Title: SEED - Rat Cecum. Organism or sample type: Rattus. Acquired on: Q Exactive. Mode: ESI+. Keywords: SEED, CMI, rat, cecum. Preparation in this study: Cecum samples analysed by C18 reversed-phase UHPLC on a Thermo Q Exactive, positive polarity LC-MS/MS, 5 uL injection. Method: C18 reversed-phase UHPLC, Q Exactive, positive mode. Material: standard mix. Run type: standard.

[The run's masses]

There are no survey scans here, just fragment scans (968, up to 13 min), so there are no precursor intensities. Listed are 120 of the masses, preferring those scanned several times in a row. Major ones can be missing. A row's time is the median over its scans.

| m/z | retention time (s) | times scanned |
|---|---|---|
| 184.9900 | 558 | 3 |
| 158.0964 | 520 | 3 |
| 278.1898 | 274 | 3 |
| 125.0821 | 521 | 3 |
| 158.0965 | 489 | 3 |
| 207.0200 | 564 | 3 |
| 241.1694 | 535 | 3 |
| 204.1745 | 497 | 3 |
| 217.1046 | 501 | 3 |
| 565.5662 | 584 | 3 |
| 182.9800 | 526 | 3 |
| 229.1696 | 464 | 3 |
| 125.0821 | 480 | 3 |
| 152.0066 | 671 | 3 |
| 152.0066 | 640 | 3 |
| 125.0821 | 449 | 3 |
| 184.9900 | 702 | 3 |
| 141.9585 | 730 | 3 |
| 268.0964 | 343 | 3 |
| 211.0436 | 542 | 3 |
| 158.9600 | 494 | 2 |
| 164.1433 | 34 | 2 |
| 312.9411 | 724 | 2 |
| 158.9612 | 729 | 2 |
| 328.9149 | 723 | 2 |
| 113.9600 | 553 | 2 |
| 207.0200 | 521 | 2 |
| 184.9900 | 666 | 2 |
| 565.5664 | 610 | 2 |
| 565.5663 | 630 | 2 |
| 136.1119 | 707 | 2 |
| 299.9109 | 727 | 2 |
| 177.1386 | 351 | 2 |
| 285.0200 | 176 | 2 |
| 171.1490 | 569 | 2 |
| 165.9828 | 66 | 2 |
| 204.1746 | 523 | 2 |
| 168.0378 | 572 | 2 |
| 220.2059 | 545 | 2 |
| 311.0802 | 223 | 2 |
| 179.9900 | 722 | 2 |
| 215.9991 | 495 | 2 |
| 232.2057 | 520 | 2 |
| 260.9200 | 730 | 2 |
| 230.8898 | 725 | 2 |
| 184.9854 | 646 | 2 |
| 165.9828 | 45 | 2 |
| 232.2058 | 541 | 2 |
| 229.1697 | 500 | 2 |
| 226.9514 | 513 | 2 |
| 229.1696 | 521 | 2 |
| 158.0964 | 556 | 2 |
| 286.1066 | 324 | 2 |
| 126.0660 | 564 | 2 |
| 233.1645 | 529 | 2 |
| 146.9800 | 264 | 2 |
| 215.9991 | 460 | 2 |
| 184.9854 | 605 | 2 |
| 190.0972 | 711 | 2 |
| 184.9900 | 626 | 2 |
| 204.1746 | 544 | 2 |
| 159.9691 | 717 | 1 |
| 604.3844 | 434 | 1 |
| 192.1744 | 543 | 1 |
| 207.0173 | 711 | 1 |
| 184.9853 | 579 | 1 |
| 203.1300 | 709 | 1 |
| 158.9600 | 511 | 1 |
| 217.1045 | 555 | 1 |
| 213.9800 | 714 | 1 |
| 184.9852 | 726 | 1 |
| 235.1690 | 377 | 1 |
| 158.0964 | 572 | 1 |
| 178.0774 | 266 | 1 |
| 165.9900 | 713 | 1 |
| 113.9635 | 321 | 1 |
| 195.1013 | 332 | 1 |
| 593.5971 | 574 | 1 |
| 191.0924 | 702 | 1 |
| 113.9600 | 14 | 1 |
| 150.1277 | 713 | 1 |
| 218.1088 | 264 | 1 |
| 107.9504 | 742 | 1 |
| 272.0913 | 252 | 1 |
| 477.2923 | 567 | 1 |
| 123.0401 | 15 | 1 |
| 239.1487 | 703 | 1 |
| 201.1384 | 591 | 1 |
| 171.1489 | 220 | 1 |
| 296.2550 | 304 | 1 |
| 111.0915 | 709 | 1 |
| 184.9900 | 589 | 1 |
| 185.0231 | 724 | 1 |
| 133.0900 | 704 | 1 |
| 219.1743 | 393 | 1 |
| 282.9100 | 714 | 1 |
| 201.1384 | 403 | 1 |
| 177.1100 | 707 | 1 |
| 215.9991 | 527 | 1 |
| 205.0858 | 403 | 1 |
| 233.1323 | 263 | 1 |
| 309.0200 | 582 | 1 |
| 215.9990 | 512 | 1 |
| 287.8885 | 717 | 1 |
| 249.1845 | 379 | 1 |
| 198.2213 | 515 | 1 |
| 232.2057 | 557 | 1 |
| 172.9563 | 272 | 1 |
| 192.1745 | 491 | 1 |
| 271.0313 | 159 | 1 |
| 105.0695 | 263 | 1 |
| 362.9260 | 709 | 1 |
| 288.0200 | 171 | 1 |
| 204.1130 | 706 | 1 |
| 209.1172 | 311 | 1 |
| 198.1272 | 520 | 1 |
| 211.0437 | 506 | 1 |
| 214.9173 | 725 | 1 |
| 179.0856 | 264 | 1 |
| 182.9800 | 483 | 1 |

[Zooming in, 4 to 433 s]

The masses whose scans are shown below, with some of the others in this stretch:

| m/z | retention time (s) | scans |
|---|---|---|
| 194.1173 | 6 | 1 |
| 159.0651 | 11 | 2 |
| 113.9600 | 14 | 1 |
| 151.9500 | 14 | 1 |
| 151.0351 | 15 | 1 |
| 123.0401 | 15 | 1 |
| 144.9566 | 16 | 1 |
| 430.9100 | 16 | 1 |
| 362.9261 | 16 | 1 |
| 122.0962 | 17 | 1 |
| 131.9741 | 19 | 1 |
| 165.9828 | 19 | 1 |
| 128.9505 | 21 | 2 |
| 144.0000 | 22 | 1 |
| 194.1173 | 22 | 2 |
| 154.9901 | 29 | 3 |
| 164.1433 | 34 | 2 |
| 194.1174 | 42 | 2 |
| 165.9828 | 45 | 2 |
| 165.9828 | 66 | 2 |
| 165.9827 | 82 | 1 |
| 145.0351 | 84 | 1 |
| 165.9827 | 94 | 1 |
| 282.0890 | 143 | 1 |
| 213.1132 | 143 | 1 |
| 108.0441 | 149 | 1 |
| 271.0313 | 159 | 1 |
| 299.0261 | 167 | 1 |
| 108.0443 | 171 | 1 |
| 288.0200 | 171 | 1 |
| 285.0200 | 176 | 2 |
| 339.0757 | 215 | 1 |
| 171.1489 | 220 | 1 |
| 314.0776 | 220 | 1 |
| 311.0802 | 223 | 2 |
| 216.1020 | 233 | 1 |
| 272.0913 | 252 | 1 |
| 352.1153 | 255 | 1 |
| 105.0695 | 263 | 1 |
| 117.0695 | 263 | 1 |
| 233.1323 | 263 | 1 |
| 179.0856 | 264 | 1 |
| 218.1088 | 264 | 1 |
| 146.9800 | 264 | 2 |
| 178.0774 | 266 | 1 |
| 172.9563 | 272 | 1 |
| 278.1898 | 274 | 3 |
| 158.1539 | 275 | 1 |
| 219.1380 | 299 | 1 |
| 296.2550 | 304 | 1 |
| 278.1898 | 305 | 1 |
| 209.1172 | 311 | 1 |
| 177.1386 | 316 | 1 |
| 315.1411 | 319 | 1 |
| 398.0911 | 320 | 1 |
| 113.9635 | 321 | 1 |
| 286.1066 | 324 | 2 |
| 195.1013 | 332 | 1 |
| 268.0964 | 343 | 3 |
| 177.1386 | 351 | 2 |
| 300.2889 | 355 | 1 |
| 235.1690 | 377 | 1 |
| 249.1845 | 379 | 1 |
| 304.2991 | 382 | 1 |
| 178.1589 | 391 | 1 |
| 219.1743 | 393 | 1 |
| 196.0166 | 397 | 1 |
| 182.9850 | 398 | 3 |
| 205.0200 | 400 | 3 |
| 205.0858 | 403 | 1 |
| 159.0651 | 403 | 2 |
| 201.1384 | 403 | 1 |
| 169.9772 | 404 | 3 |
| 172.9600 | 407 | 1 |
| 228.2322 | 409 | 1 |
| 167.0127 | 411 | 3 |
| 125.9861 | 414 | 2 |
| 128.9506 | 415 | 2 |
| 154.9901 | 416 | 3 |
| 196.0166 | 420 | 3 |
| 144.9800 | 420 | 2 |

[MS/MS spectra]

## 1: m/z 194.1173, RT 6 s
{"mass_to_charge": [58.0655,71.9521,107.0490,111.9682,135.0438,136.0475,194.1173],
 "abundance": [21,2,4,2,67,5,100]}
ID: [M]+ of C11H16NO2; best candidate, uncertain: (4-carboxyphenyl)methyl-trimethylazanium, C[N+](C)(C)Cc1ccc(C(=O)O)cc1.
Peak formulas, by exact mass: 194.1173 C11H16NO2+ (precursor); 135.0438 C8H7O2+; 107.0490 C7H7O+; 58.0655 C3H8N+
Candidates for C11H16NO2 [M]+, with the chance of each: (4-carboxyphenyl)methyl-trimethylazanium, C[N+](C)(C)Cc1ccc(C(=O)O)cc1, p=0.58; (3-carboxyphenyl)methyl-trimethylazanium, C[N+](C)(C)Cc1cccc(C(=O)O)c1, p=0.06; something else, p=0.36

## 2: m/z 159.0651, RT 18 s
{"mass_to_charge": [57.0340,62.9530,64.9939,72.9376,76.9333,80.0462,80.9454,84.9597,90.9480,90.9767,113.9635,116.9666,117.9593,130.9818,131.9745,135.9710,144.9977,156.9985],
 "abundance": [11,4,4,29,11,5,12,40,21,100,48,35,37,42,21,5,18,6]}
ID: Likely inorganic or metal-containing ion.

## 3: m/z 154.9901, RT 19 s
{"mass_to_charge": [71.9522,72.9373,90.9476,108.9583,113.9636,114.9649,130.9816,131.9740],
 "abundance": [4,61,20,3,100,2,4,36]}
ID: Likely inorganic or metal-containing ion.

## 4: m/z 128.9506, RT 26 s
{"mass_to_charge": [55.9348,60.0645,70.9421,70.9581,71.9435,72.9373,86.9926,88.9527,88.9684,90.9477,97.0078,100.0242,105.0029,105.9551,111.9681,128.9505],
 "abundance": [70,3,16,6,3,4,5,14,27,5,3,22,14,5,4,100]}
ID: Likely inorganic or metal-containing ion.

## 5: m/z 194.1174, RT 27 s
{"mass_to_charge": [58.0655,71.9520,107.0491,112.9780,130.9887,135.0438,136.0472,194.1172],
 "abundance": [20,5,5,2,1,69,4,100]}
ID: [M]+ of C11H16NO2; best candidate, uncertain: (4-carboxyphenyl)methyl-trimethylazanium, C[N+](C)(C)Cc1ccc(C(=O)O)cc1.
Peak formulas, by exact mass: 194.1172 C11H16NO2+ (precursor); 135.0438 C8H7O2+; 107.0491 C7H7O+; 58.0655 C3H8N+
Candidates for C11H16NO2 [M]+, with the chance of each: (4-carboxyphenyl)methyl-trimethylazanium, C[N+](C)(C)Cc1ccc(C(=O)O)cc1, p=0.57; (3-carboxyphenyl)methyl-trimethylazanium, C[N+](C)(C)Cc1cccc(C(=O)O)c1, p=0.06; something else, p=0.37

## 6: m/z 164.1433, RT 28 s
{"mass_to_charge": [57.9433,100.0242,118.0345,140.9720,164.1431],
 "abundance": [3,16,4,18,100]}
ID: Ion formula probably C11H18N+. A better scan would help confirm this.

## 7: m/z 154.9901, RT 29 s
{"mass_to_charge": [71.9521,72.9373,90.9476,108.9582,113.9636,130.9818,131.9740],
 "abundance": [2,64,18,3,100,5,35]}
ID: Likely inorganic or metal-containing ion.

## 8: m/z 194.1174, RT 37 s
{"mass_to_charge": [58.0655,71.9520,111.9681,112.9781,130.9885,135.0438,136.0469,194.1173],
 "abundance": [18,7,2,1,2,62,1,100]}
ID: [M]+ of C11H16NO2; best candidate, uncertain: (4-carboxyphenyl)methyl-trimethylazanium, C[N+](C)(C)Cc1ccc(C(=O)O)cc1.
Peak formulas, by exact mass: 194.1173 C11H16NO2+ (precursor); 135.0438 C8H7O2+; 58.0655 C3H8N+
Candidates for C11H16NO2 [M]+, with the chance of each: (4-carboxyphenyl)methyl-trimethylazanium, C[N+](C)(C)Cc1ccc(C(=O)O)cc1, p=0.57; (3-carboxyphenyl)methyl-trimethylazanium, C[N+](C)(C)Cc1cccc(C(=O)O)c1, p=0.06; something else, p=0.37

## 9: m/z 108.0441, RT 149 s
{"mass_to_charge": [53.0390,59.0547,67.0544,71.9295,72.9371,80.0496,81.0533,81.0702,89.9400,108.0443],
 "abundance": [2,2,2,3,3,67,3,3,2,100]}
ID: Ion formula C6H6NO+; adduct and structure open.
Peak formulas, by exact mass: 108.0443 C6H6NO+ (precursor); 80.0496 C5H6N+

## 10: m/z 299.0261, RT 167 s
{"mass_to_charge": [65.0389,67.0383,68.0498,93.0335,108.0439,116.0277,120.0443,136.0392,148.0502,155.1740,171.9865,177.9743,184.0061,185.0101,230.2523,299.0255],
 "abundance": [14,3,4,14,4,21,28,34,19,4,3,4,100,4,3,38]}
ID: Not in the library, but it fragments like sulfamethizole (Cc1nnc(NS(=O)(=O)c2ccc(N)cc2)s1) offset by +27.9949 = +CO. That gives C10H10N4O3S2 ([M+H]+). The formula is firmer than the structure.
Peak formulas, by exact mass: 299.0255 C10H11N4O3S2+ (precursor); 184.0061 C7H6NO3S+; 177.9743 C3H4N3O2S2+; 148.0502 C7H6N3O+; 136.0392 C7H6NO2+; 120.0443 C7H6NO+; 116.0277 C3H6N3S+; 108.0439 C6H6NO+; 93.0335 C6H5O+; 68.0498 C4H6N+; 65.0389 C5H5+

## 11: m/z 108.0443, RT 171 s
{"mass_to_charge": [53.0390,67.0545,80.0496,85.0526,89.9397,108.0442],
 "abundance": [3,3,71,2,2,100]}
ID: Likely formula C6H5NO ([M+H]+, ion C6H6NO+).
Peak formulas, by exact mass: 108.0442 C6H6NO+ (precursor); 80.0496 C5H6N+
Candidates for C6H5NO [M+H]+, with the chance of each: Pyridine-3-carbaldehyde, O=Cc1cccnc1, p=0.11; Pyridine-2-carbaldehyde, O=Cc1ccccn1, p=0.06; something else, p=0.83

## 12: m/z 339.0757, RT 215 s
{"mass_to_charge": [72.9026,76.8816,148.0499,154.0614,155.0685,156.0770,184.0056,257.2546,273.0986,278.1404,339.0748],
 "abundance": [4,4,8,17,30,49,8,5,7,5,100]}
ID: Likely formula C13H14N4O5S ([M+H]+, ion C13H15N4O5S+). Likely class: Benzene and substituted derivatives.
Peak formulas, by exact mass: 339.0748 C13H15N4O5S+ (precursor); 273.0986 C13H13N4O3+; 184.0056 C7H6NO3S+; 156.0770 C6H10N3O2+; 155.0685 C6H9N3O2+•; 154.0614 C6H8N3O2+; 148.0499 C7H6N3O+
Candidates for C13H14N4O5S [M+H]+, with the chance of each: COc1cc(NS(=O)(=O)c2ccc(NC=O)cc2)nc(OC)n1, p=0.48; COc1cc(OC)nc(NS(=O)(=O)c2ccc(NC=O)cc2)n1 (in silico), p=0.07; something else, p=0.45

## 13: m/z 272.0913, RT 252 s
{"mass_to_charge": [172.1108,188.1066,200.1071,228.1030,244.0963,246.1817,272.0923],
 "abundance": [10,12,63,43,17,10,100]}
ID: Ion formula C15H14NO4+; adduct and structure open.
Peak formulas, by exact mass: 272.0923 C15H14NO4+ (precursor); 244.0963 C14H14NO3+; 200.1071 C13H14NO+; 188.1066 C12H14NO+

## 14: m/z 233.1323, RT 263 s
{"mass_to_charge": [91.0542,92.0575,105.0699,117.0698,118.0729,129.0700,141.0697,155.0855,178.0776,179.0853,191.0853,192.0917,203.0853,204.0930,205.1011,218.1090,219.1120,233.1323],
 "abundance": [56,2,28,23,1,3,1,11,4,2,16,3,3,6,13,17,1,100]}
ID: Ion formula C18H17+; adduct and structure open.
Peak formulas, by exact mass: 233.1323 C18H17+ (precursor); 218.1090 C17H14+•; 205.1011 C16H13+; 204.0930 C16H12+•; 203.0853 C16H11+; 191.0853 C15H11+; 155.0855 C12H11+; 129.0700 C10H9+; 117.0698 C9H9+; 105.0699 C8H9+; 91.0542 C7H7+

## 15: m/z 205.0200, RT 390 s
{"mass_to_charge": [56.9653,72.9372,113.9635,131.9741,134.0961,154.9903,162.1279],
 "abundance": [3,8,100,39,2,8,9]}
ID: Likely inorganic or metal-containing ion.

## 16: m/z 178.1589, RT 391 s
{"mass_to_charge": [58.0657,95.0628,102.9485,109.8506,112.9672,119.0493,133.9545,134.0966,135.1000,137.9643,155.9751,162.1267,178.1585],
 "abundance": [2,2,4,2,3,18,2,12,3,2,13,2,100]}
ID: Ion formula probably C12H20N+.

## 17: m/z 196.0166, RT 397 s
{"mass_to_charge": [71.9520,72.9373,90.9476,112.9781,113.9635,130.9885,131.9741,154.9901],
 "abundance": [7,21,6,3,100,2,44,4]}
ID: Likely inorganic or metal-containing ion.

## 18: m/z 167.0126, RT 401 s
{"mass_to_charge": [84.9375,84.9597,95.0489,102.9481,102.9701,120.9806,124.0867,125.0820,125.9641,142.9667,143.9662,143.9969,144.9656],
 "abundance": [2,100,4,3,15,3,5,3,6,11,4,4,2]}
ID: Likely inorganic or metal-containing ion.

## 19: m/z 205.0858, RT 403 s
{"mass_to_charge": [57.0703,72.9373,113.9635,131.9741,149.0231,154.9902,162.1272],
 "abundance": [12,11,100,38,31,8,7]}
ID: Ion formula C12H13O3+; adduct and structure open. A better scan would help confirm this. Much of the strong signal is not assigned to this ion.

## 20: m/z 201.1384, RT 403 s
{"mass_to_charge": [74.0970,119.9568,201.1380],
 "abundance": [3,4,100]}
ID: Ion formula C13H17N2+; adduct and structure open. A better scan would help confirm this.

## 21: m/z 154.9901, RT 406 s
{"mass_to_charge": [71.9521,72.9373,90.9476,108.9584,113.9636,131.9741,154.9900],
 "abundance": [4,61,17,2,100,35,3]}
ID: Likely inorganic or metal-containing ion.

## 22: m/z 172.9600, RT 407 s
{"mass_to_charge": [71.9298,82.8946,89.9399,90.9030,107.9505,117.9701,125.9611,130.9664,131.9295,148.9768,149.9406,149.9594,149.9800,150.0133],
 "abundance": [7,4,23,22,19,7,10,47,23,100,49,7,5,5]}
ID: Likely inorganic or metal-containing ion.

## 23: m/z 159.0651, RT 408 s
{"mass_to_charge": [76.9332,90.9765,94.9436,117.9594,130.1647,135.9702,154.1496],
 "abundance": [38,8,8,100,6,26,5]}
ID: Likely inorganic or metal-containing ion.

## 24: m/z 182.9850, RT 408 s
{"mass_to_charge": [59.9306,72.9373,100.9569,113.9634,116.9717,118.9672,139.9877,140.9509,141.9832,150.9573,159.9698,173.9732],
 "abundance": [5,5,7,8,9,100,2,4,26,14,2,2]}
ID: Likely inorganic or metal-containing ion.

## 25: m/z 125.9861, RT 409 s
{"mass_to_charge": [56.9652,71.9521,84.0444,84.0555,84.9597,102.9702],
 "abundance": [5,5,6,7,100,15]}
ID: Reads as calcium adduct ion (CaC3H4NO2+).

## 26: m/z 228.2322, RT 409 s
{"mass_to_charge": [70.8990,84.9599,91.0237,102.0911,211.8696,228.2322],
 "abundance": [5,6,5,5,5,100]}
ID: Ion formula probably C14H30NO+.

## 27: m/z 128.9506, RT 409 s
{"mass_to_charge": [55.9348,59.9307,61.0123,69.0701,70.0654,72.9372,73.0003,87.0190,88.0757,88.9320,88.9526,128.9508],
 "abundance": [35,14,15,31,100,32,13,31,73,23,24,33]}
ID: Reads as iron adduct ion (FeC2H3NO2+). A better scan would help confirm this.

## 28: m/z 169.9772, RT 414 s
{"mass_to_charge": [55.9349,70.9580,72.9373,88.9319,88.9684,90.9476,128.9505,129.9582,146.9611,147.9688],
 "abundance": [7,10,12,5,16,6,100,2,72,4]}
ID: Likely inorganic or metal-containing ion.

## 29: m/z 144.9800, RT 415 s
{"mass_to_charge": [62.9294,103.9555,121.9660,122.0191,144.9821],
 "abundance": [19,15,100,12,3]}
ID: Likely inorganic or metal-containing ion.

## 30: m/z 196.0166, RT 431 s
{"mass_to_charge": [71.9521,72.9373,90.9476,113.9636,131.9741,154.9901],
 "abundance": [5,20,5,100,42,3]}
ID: Likely inorganic or metal-containing ion.

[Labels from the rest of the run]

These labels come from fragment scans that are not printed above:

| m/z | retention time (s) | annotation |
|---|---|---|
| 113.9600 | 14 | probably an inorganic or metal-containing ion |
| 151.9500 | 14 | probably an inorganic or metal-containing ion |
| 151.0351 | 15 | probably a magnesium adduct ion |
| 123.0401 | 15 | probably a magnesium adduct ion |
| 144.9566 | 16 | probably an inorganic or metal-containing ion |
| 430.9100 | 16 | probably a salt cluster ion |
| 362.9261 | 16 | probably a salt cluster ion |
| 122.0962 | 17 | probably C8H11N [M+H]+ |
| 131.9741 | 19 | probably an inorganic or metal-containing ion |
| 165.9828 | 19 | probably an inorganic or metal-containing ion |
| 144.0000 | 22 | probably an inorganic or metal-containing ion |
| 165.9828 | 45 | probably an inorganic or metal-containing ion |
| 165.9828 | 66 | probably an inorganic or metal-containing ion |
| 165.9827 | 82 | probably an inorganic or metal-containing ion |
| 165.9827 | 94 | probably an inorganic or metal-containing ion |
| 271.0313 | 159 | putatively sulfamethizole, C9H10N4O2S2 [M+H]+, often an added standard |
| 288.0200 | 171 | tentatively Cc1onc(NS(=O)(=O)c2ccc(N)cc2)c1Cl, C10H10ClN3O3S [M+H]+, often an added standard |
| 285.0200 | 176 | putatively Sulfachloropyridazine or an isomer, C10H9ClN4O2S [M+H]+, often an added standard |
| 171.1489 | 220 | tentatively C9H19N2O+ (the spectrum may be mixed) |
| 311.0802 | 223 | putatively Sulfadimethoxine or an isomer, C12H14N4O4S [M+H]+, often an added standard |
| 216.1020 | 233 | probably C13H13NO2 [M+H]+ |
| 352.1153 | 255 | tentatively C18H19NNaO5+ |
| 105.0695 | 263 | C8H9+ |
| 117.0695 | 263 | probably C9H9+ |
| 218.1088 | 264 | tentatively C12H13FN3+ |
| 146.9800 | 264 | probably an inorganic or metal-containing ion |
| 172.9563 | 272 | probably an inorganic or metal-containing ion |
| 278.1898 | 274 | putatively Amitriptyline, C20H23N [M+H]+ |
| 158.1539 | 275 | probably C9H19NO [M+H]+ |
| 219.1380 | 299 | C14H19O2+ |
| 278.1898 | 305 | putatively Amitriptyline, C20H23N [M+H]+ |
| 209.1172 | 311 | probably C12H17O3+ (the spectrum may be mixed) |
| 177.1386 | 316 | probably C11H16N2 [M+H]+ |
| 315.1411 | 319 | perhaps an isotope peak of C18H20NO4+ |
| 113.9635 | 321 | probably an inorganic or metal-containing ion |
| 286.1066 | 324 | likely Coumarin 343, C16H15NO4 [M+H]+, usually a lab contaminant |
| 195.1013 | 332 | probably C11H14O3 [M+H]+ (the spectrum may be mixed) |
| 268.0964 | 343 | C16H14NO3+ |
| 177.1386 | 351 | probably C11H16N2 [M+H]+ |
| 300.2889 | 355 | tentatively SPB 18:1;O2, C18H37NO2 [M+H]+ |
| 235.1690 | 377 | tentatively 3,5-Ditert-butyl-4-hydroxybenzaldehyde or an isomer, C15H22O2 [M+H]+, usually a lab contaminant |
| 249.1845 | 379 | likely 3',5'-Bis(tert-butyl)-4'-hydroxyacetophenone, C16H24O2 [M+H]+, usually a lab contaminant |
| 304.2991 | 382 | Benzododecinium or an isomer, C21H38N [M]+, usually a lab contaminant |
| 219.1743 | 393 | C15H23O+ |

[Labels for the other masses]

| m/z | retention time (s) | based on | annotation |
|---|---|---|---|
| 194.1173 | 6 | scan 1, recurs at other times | tentatively (4-carboxyphenyl)methyl-trimethylazanium, C11H16NO2 [M]+, usually a lab contaminant (perhaps background, or a peak's tail) |
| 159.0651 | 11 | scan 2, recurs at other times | probably an inorganic or metal-containing ion (perhaps background, or a peak's tail) |
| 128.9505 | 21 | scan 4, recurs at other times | probably an inorganic or metal-containing ion (perhaps background, or a peak's tail) |
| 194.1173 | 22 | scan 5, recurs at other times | tentatively (4-carboxyphenyl)methyl-trimethylazanium, C11H16NO2 [M]+, usually a lab contaminant (perhaps background, or a peak's tail) |
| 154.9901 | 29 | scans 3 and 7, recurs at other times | probably an inorganic or metal-containing ion (perhaps background, or a peak's tail) |
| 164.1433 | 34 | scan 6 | tentatively C11H18N+ |
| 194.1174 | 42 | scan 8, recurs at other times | tentatively (4-carboxyphenyl)methyl-trimethylazanium, C11H16NO2 [M]+, usually a lab contaminant (perhaps background, or a peak's tail) |
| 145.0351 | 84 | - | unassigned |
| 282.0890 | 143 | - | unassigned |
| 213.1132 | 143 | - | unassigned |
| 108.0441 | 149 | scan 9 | C6H6NO+ |
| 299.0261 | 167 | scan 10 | probably C10H10N4O3S2 [M+H]+ |
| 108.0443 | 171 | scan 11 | probably C6H5NO [M+H]+ |
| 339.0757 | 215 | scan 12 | probably C13H14N4O5S [M+H]+ |
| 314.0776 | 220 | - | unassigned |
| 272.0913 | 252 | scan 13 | C15H14NO4+ |
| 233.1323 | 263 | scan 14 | C18H17+ |
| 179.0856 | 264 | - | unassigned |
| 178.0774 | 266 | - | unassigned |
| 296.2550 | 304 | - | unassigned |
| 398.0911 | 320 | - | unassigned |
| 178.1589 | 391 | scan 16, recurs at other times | tentatively C12H20N+ (perhaps background, or a peak's tail) |
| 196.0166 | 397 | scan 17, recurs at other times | probably an inorganic or metal-containing ion (perhaps background, or a peak's tail) |
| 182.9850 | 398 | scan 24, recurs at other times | probably an inorganic or metal-containing ion (perhaps background, or a peak's tail) |
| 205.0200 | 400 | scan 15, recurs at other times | probably an inorganic or metal-containing ion (perhaps background, or a peak's tail) |
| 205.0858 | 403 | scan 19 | probably C12H13O3+ (the spectrum may be mixed) |
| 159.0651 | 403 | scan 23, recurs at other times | probably an inorganic or metal-containing ion (perhaps background, or a peak's tail) |
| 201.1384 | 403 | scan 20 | probably C13H17N2+ |
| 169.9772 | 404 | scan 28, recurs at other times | probably an inorganic or metal-containing ion (perhaps background, or a peak's tail) |
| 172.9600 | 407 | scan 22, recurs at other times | probably an inorganic or metal-containing ion (perhaps background, or a peak's tail) |
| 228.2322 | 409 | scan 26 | tentatively C14H30NO+ |
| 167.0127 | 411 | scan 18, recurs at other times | probably an inorganic or metal-containing ion (perhaps background, or a peak's tail) |
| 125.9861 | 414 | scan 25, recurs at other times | probably a calcium adduct ion (perhaps background, or a peak's tail) |
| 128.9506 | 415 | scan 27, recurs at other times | probably an iron adduct ion (perhaps background, or a peak's tail) |
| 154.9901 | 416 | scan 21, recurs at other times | probably an inorganic or metal-containing ion (perhaps background, or a peak's tail) |
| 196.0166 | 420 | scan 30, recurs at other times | probably an inorganic or metal-containing ion (perhaps background, or a peak's tail) |
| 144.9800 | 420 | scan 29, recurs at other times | probably an inorganic or metal-containing ion (perhaps background, or a peak's tail) |